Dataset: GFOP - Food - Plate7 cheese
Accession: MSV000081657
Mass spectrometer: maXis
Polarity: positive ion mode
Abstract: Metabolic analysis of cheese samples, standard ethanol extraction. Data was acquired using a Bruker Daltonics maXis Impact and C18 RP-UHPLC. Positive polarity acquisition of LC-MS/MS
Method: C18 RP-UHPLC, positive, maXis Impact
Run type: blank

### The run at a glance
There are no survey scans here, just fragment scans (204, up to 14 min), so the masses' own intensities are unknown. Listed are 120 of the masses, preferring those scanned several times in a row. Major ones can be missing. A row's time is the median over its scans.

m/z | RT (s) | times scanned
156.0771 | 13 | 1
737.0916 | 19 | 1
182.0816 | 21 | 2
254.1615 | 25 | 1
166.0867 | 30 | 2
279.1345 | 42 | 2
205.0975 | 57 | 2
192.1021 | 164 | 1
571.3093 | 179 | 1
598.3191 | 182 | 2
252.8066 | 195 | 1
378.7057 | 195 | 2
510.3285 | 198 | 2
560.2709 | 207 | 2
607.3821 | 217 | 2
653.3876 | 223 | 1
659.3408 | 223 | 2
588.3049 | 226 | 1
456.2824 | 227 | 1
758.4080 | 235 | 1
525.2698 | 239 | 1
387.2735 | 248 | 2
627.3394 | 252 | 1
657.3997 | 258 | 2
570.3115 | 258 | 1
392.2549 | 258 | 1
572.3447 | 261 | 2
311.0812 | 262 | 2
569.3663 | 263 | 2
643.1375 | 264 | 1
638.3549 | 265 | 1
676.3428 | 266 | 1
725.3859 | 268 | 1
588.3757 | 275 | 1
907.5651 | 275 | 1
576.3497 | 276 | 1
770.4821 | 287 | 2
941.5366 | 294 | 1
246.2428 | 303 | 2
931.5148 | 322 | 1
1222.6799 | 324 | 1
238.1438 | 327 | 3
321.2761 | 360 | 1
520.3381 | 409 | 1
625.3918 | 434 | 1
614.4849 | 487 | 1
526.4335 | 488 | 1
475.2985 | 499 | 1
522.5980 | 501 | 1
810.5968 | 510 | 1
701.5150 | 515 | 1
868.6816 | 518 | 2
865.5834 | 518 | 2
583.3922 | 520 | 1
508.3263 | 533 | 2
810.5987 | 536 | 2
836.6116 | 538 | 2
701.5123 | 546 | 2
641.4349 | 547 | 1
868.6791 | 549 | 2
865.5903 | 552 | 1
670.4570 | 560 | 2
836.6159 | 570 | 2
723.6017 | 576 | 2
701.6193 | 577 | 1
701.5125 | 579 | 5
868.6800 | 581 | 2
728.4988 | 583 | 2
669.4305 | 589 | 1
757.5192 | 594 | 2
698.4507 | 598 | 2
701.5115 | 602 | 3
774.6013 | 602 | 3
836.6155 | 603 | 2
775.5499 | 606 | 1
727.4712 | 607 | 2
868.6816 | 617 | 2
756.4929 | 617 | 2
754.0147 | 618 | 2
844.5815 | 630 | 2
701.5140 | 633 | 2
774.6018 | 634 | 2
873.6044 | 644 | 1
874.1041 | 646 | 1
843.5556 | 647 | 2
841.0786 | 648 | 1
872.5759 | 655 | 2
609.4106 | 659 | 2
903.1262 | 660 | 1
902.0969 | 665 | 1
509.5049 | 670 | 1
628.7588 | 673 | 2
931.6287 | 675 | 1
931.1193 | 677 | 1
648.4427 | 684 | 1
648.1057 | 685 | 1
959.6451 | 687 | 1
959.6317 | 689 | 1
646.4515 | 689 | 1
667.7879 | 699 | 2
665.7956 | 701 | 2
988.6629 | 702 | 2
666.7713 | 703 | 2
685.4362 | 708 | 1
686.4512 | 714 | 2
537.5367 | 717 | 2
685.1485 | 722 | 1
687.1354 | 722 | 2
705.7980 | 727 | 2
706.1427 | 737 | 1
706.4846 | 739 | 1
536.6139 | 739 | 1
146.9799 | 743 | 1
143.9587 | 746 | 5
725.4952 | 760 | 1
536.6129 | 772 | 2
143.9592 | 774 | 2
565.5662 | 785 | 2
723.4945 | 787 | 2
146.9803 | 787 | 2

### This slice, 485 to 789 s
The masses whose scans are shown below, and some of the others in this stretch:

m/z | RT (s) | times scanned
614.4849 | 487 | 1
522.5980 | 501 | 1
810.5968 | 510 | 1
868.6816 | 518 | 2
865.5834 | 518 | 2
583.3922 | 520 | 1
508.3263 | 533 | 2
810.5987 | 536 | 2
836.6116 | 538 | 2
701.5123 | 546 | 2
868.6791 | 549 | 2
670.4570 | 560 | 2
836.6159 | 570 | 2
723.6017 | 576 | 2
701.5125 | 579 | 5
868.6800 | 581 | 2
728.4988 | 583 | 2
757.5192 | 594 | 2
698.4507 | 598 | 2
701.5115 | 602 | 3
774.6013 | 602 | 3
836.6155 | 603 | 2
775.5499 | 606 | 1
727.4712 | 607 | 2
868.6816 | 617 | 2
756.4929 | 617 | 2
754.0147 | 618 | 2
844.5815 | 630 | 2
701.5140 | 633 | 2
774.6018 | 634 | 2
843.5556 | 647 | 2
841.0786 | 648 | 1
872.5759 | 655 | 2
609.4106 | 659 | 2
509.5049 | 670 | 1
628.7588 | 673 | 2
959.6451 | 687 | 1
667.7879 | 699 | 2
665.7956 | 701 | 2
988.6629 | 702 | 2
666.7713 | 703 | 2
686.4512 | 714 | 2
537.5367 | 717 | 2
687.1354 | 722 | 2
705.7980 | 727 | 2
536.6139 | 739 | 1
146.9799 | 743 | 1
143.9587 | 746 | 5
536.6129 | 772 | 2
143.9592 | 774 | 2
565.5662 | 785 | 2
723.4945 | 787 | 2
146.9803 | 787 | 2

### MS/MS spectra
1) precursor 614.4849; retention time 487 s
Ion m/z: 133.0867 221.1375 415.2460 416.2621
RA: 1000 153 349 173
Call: [M+NH4]+ of C31H64O10; a weak lead is CCCCCCCCCCCCCOCCOCCOCCOCCOCCOCCOCCOCCOCCO or something close to it. Estimated probability 0.51.
Fragment ions: 221.1375: C10H21O5+ | 133.0867: C6H13O3+
Ranked candidates for C31H64O10 [M+NH4]+: CCCCCCCCCCCCCOCCOCCOCCOCCOCCOCCOCCOCCOCCO (0.27) | none of these (0.73)

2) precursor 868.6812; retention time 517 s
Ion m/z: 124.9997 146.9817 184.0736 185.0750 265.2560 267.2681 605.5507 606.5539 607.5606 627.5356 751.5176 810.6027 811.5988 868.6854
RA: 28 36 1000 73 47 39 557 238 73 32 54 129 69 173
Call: Likely the lipid PC 42:3 (C50H94NO8P, [M+H]+). Estimated probability 0.73.
Fragment ions: 868.6854: C50H95NO8P+ (precursor) | 810.6027: C46H85NO8P+ (loss of C4H10) | 605.5507: C39H73O4+ | 184.0736: C5H15NO4P+

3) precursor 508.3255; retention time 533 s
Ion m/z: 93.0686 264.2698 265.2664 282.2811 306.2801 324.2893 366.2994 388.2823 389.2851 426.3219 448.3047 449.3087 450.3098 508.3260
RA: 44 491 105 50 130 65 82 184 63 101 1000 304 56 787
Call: [M+Na]+ of C26H47NO7; a weak lead is [(2S,3S,4R)-2-acetamido-3,4-diacetyloxyoctadecyl] acetate, CCCCCCCCCCCCCCC(OC(C)=O)C(OC(C)=O)C(COC(C)=O)NC(C)=O or something close to it. Estimated probability 0.50.
Fragment ions: 508.3260: C26H47NNaO7+ (precursor) | 448.3047: C24H43NNaO5+ (loss of C2H4O2) | 388.2823: C22H39NNaO3+ | 306.2801: C20H36NO+ | 282.2811: C18H36NO+ | 264.2698: C18H34N+
Ranked candidates for C26H47NO7 [M+Na]+: [(2S,3S,4R)-2-acetamido-3,4-diacetyloxyoctadecyl] acetate, CCCCCCCCCCCCCCC(OC(C)=O)C(OC(C)=O)C(COC(C)=O)NC(C)=O (0.33) | CC(=O)NC(COC(C)=O)C(OC(C)=O)C(CCCCCCCCCCCC(C)C)OC(C)=O (in silico) (0.07) | [(2R,3R,6S)-2-acetamido-3,6-diacetyloxyoctadecyl] acetate, CCCCCCCCCCCCC(CCC(OC(C)=O)C(COC(C)=O)NC(C)=O)OC(C)=O (0.05) | none of these (0.55)

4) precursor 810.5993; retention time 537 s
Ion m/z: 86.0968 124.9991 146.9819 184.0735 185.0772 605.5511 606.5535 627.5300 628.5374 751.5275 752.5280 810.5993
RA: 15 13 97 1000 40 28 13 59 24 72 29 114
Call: Composition C44H86NNaO8P+; not identified further. Estimated probability 0.95. Class: Glycerophospholipids.
Fragment ions: 810.5993: C44H86NNaO8P+ (precursor) | 751.5275: C41H77NaO8P+ (loss of C3H9N) | 146.9819: C2H5NaO4P+

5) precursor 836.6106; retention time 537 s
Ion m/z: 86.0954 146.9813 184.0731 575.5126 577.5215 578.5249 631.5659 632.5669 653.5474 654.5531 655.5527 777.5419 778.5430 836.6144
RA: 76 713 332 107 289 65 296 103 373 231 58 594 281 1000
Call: Best ion formula, uncertain: C46H88NNaO8P+. Estimated probability 0.65.
Fragment ions: 836.6144: C46H88NNaO8P+ (precursor) | 777.5419: C43H79NaO8P+ (loss of C3H9N) | 577.5215: C37H69O4+ | 146.9813: C2H5NaO4P+

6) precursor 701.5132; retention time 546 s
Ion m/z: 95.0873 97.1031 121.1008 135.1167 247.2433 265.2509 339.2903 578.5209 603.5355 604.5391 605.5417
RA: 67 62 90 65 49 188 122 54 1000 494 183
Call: Likely formula C39H73O8P ([M+H]+, ion C39H74O8P+). Estimated probability 0.98.
Fragment ions: 603.5355: C39H71O4+ (loss of H3PO4) | 339.2903: C21H39O3+ | 247.2433: C18H31+ | 135.1167: C10H15+ | 121.1008: C9H13+

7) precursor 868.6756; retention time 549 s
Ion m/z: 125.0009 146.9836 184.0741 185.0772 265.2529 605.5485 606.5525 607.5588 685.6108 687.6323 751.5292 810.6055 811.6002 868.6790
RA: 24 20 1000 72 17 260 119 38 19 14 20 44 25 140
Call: Likely the lipid PC 42:3 (C50H94NO8P, [M+H]+). Estimated probability 0.74.
Fragment ions: 868.6790: C50H95NO8P+ (precursor) | 810.6055: C46H85NO8P+ (loss of C4H10) | 605.5485: C39H73O4+ | 184.0741: C5H15NO4P+

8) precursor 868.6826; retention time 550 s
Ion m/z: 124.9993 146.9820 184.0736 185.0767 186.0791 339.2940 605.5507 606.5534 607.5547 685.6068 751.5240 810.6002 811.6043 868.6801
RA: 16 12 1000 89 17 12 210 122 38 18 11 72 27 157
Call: Fragments are those of a phosphatidylcholine. Mass fits PC 42:3, C50H94NO8P, as [M+H]+.
Fragment ions: 868.6801: C50H95NO8P+ (precursor) | 810.6002: C46H85NO8P+ (loss of C4H10) | 605.5507: C39H73O4+ | 184.0736: C5H15NO4P+

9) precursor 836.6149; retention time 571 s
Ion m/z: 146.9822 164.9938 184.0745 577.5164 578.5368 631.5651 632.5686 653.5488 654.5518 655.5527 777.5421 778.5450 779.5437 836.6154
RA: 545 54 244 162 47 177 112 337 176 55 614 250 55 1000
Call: Best ion formula, uncertain: C46H88NNaO8P+. Estimated probability 0.65.
Fragment ions: 836.6154: C46H88NNaO8P+ (precursor) | 777.5421: C43H79NaO8P+ (loss of C3H9N) | 577.5164: C35H70NaO4+ | 146.9822: C2H5NaO4P+

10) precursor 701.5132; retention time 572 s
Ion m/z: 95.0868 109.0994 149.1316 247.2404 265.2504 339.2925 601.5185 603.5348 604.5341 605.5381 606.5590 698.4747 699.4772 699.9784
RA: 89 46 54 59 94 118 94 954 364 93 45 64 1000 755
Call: Composition C39H74O8P+; not identified further. Some main peaks are unassigned, so the spectrum may be mixed.

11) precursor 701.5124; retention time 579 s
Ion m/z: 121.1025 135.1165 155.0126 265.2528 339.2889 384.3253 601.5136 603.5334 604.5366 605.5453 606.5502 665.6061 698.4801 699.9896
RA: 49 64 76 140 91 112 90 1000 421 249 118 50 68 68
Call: Likely formula C39H73O8P ([M+H]+, ion C39H74O8P+). Estimated probability 0.96.
Fragment ions: 603.5334: C39H71O4+ (loss of H3PO4) | 339.2889: C21H39O3+ | 265.2528: C18H33O+ | 135.1165: C10H15+

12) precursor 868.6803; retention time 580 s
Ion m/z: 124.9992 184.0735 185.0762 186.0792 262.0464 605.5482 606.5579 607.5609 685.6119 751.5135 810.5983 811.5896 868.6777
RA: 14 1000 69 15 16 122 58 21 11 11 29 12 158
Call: Level 3: PC 42:3 | C50H94NO8P | [M+H]+.
Fragment ions: 868.6777: C50H95NO8P+ (precursor) | 606.5579: C35H77NO4P+ | 605.5482: C39H73O4+ | 184.0735: C5H15NO4P+

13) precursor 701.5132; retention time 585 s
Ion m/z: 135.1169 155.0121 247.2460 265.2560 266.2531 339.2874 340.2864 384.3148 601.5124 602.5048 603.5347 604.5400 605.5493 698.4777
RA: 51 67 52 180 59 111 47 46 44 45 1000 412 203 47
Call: Likely formula C39H73O8P ([M+H]+, ion C39H74O8P+). Estimated probability 0.97. Class: Glycerophospholipids.
Fragment ions: 605.5493: C39H73O4+ (loss of HO4P) | 603.5347: C39H71O4+ (loss of H3PO4) | 135.1169: C10H15+

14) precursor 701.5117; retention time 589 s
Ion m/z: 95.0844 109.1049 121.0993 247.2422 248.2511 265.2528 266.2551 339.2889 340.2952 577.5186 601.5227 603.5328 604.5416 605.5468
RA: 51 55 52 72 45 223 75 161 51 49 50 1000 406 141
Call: Likely formula C39H73O8P ([M+H]+, ion C39H74O8P+). Estimated probability 0.99.
Fragment ions: 604.5416: C39H72O4+• | 603.5328: C39H71O4+ (loss of H3PO4) | 601.5227: C39H69O4+ | 577.5186: C37H69O4+ | 339.2889: C21H39O3+ | 265.2528: C18H33O+ | 247.2422: C18H31+

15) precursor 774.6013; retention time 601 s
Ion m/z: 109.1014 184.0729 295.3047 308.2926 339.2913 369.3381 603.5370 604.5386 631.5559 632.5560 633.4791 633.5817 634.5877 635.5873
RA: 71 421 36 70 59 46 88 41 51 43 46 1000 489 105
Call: Composition C43H85NO8P+; not identified further. Estimated probability 0.99. Class: Glycerophospholipids.
Fragment ions: 633.5817: C41H77O4+ | 603.5370: C39H71O4+ | 369.3381: C23H45O3+ | 339.2913: C21H39O3+ | 184.0729: C5H15NO4P+ | 109.1014: C8H13+

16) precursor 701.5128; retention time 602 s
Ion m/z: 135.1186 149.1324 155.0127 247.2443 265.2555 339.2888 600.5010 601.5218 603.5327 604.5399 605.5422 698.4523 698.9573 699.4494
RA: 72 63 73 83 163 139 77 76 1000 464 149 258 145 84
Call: Likely formula C39H73O8P ([M+H]+, ion C39H74O8P+). Estimated probability 0.97.
Fragment ions: 604.5399: C39H72O4+• | 603.5327: C39H71O4+ (loss of H3PO4) | 601.5218: C39H69O4+ | 339.2888: C21H39O3+ | 149.1324: C11H17+

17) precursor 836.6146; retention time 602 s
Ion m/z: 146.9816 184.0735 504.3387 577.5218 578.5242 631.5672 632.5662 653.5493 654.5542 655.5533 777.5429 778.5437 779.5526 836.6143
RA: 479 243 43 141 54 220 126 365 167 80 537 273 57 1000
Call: Best ion formula, uncertain: C46H88NNaO8P+. Estimated probability 0.65.
Fragment ions: 836.6143: C46H88NNaO8P+ (precursor) | 777.5429: C43H79NaO8P+ (loss of C3H9N) | 577.5218: C37H69O4+ | 146.9816: C2H5NaO4P+

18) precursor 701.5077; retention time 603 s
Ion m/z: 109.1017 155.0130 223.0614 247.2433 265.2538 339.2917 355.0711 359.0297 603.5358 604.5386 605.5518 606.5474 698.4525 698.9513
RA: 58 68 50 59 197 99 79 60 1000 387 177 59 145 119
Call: Likely formula C39H73O8P ([M+H]+, ion C39H74O8P+). Estimated probability 0.96.
Fragment ions: 605.5518: C39H73O4+ (loss of HO4P) | 603.5358: C39H71O4+ (loss of H3PO4) | 339.2917: C21H39O3+ | 265.2538: C18H33O+ | 247.2433: C18H31+ | 223.0614: C11H11O5+ | 109.1017: C8H13+

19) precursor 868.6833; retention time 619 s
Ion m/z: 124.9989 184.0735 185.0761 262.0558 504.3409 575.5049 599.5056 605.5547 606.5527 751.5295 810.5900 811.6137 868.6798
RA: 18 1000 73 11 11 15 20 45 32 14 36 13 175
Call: phosphatidylcholine; PC 42:3; C50H94NO8P; [M+H]+. Only the total of carbons and double bonds is known.
Fragment ions: 868.6798: C50H95NO8P+ (precursor) | 605.5547: C39H73O4+ | 184.0735: C5H15NO4P+

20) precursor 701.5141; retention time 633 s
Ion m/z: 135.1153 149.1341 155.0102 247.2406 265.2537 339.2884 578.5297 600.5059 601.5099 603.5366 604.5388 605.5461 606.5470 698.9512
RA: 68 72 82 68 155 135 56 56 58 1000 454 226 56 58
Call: Likely formula C39H73O8P ([M+H]+, ion C39H74O8P+). Estimated probability 0.98.
Fragment ions: 603.5366: C39H71O4+ (loss of H3PO4) | 339.2884: C21H39O3+ | 265.2537: C18H33O+ | 155.0102: C3H8O5P+

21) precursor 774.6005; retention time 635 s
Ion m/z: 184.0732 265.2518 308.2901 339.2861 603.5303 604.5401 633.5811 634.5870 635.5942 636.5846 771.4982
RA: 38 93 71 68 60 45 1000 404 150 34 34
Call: Fragments are those of a phosphatidylethanolamine. Mass fits PE 38:1, C43H84NO8P, as [M+H]+.
Fragment ions: 633.5811: C41H77O4+ | 265.2518: C18H33O+

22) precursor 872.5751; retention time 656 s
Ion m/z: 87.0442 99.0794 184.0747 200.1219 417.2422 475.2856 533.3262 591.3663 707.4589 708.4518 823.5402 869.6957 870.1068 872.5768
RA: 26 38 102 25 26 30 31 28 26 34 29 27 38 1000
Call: By mass alone: 87.0442 C4H7O2+. No confident formula. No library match.

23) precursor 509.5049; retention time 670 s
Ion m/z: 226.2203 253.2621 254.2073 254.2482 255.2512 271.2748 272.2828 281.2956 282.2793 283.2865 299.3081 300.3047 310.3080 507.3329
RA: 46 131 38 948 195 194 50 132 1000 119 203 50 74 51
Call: [M+H]+ of C32H64N2O2; a weak lead is N-[2-(tetradecanoylamino)ethyl]hexadecanamide, CCCCCCCCCCCCCCCC(=O)NCCNC(=O)CCCCCCCCCCCCC or something close to it. Estimated probability 0.50.
Fragment ions: 282.2793: C18H36NO+ | 281.2956: C18H37N2+ | 271.2748: C16H35N2O+ | 254.2482: C16H32NO+

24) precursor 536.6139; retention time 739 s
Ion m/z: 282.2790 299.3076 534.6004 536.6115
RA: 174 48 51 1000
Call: Best ion formula, uncertain: C37H78N+.

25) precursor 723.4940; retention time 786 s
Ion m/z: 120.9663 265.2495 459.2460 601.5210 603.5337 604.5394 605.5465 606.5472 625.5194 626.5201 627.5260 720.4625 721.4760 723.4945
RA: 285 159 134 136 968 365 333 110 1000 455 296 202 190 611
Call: Likely formula C39H73O8P ([M+Na]+, ion C39H73NaO8P+). Estimated probability 0.95.
Fragment ions: 723.4945: C39H73NaO8P+ (precursor) | 625.5194: C39H70NaO4+ (loss of H3PO4) | 603.5337: C37H72NaO4+ | 601.5210: C37H70NaO4+ | 265.2495: C16H34NaO+

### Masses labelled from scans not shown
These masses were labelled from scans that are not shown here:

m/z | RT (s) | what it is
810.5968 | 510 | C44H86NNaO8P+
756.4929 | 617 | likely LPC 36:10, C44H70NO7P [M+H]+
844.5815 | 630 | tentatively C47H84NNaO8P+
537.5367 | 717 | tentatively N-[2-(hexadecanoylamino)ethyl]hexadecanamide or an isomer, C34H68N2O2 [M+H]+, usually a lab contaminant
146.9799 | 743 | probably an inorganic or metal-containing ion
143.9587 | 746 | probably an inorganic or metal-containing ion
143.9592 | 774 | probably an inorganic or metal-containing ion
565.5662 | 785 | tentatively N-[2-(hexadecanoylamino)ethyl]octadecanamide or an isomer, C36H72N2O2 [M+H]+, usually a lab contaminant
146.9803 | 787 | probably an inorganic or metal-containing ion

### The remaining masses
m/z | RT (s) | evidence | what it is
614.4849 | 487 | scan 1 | tentatively CCCCCCCCCCCCCOCCOCCOCCOCCOCCOCCOCCOCCOCCO or an isomer, C31H64O10 [M+NH4]+, usually a lab contaminant
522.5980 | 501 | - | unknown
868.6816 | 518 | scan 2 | likely PC 42:3, C50H94NO8P [M+H]+
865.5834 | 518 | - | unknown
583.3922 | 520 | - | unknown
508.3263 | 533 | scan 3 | tentatively [(2S,3S,4R)-2-acetamido-3,4-diacetyloxyoctadecyl] acetate or an isomer, C26H47NO7 [M+Na]+
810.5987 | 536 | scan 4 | C44H86NNaO8P+
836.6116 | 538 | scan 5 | tentatively C46H88NNaO8P+
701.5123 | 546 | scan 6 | probably C39H73O8P [M+H]+
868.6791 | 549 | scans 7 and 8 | likely PC 42:3, C50H94NO8P [M+H]+
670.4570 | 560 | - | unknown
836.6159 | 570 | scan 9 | tentatively C46H88NNaO8P+
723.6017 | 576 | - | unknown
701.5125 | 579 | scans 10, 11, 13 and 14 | probably C39H73O8P [M+H]+
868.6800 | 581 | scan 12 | PC 42:3, C50H94NO8P [M+H]+
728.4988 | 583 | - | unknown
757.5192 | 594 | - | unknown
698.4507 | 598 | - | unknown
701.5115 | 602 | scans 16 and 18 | probably C39H73O8P [M+H]+
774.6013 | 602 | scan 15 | C43H85NO8P+
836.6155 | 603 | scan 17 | tentatively C46H88NNaO8P+
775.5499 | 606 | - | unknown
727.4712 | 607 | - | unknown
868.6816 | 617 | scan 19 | PC 42:3, C50H94NO8P [M+H]+
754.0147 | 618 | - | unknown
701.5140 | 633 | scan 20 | probably C39H73O8P [M+H]+
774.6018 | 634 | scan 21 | PE 38:1, C43H84NO8P [M+H]+
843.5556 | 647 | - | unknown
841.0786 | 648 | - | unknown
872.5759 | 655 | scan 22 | unknown
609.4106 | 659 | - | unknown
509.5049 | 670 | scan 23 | tentatively N-[2-(tetradecanoylamino)ethyl]hexadecanamide or an isomer, C32H64N2O2 [M+H]+, usually a lab contaminant
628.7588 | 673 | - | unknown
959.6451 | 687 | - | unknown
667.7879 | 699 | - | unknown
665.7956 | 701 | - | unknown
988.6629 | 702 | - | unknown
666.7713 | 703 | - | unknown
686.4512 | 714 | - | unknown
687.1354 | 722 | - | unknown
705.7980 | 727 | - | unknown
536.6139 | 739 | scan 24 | tentatively C37H78N+
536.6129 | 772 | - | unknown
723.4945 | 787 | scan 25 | probably C39H73O8P [M+Na]+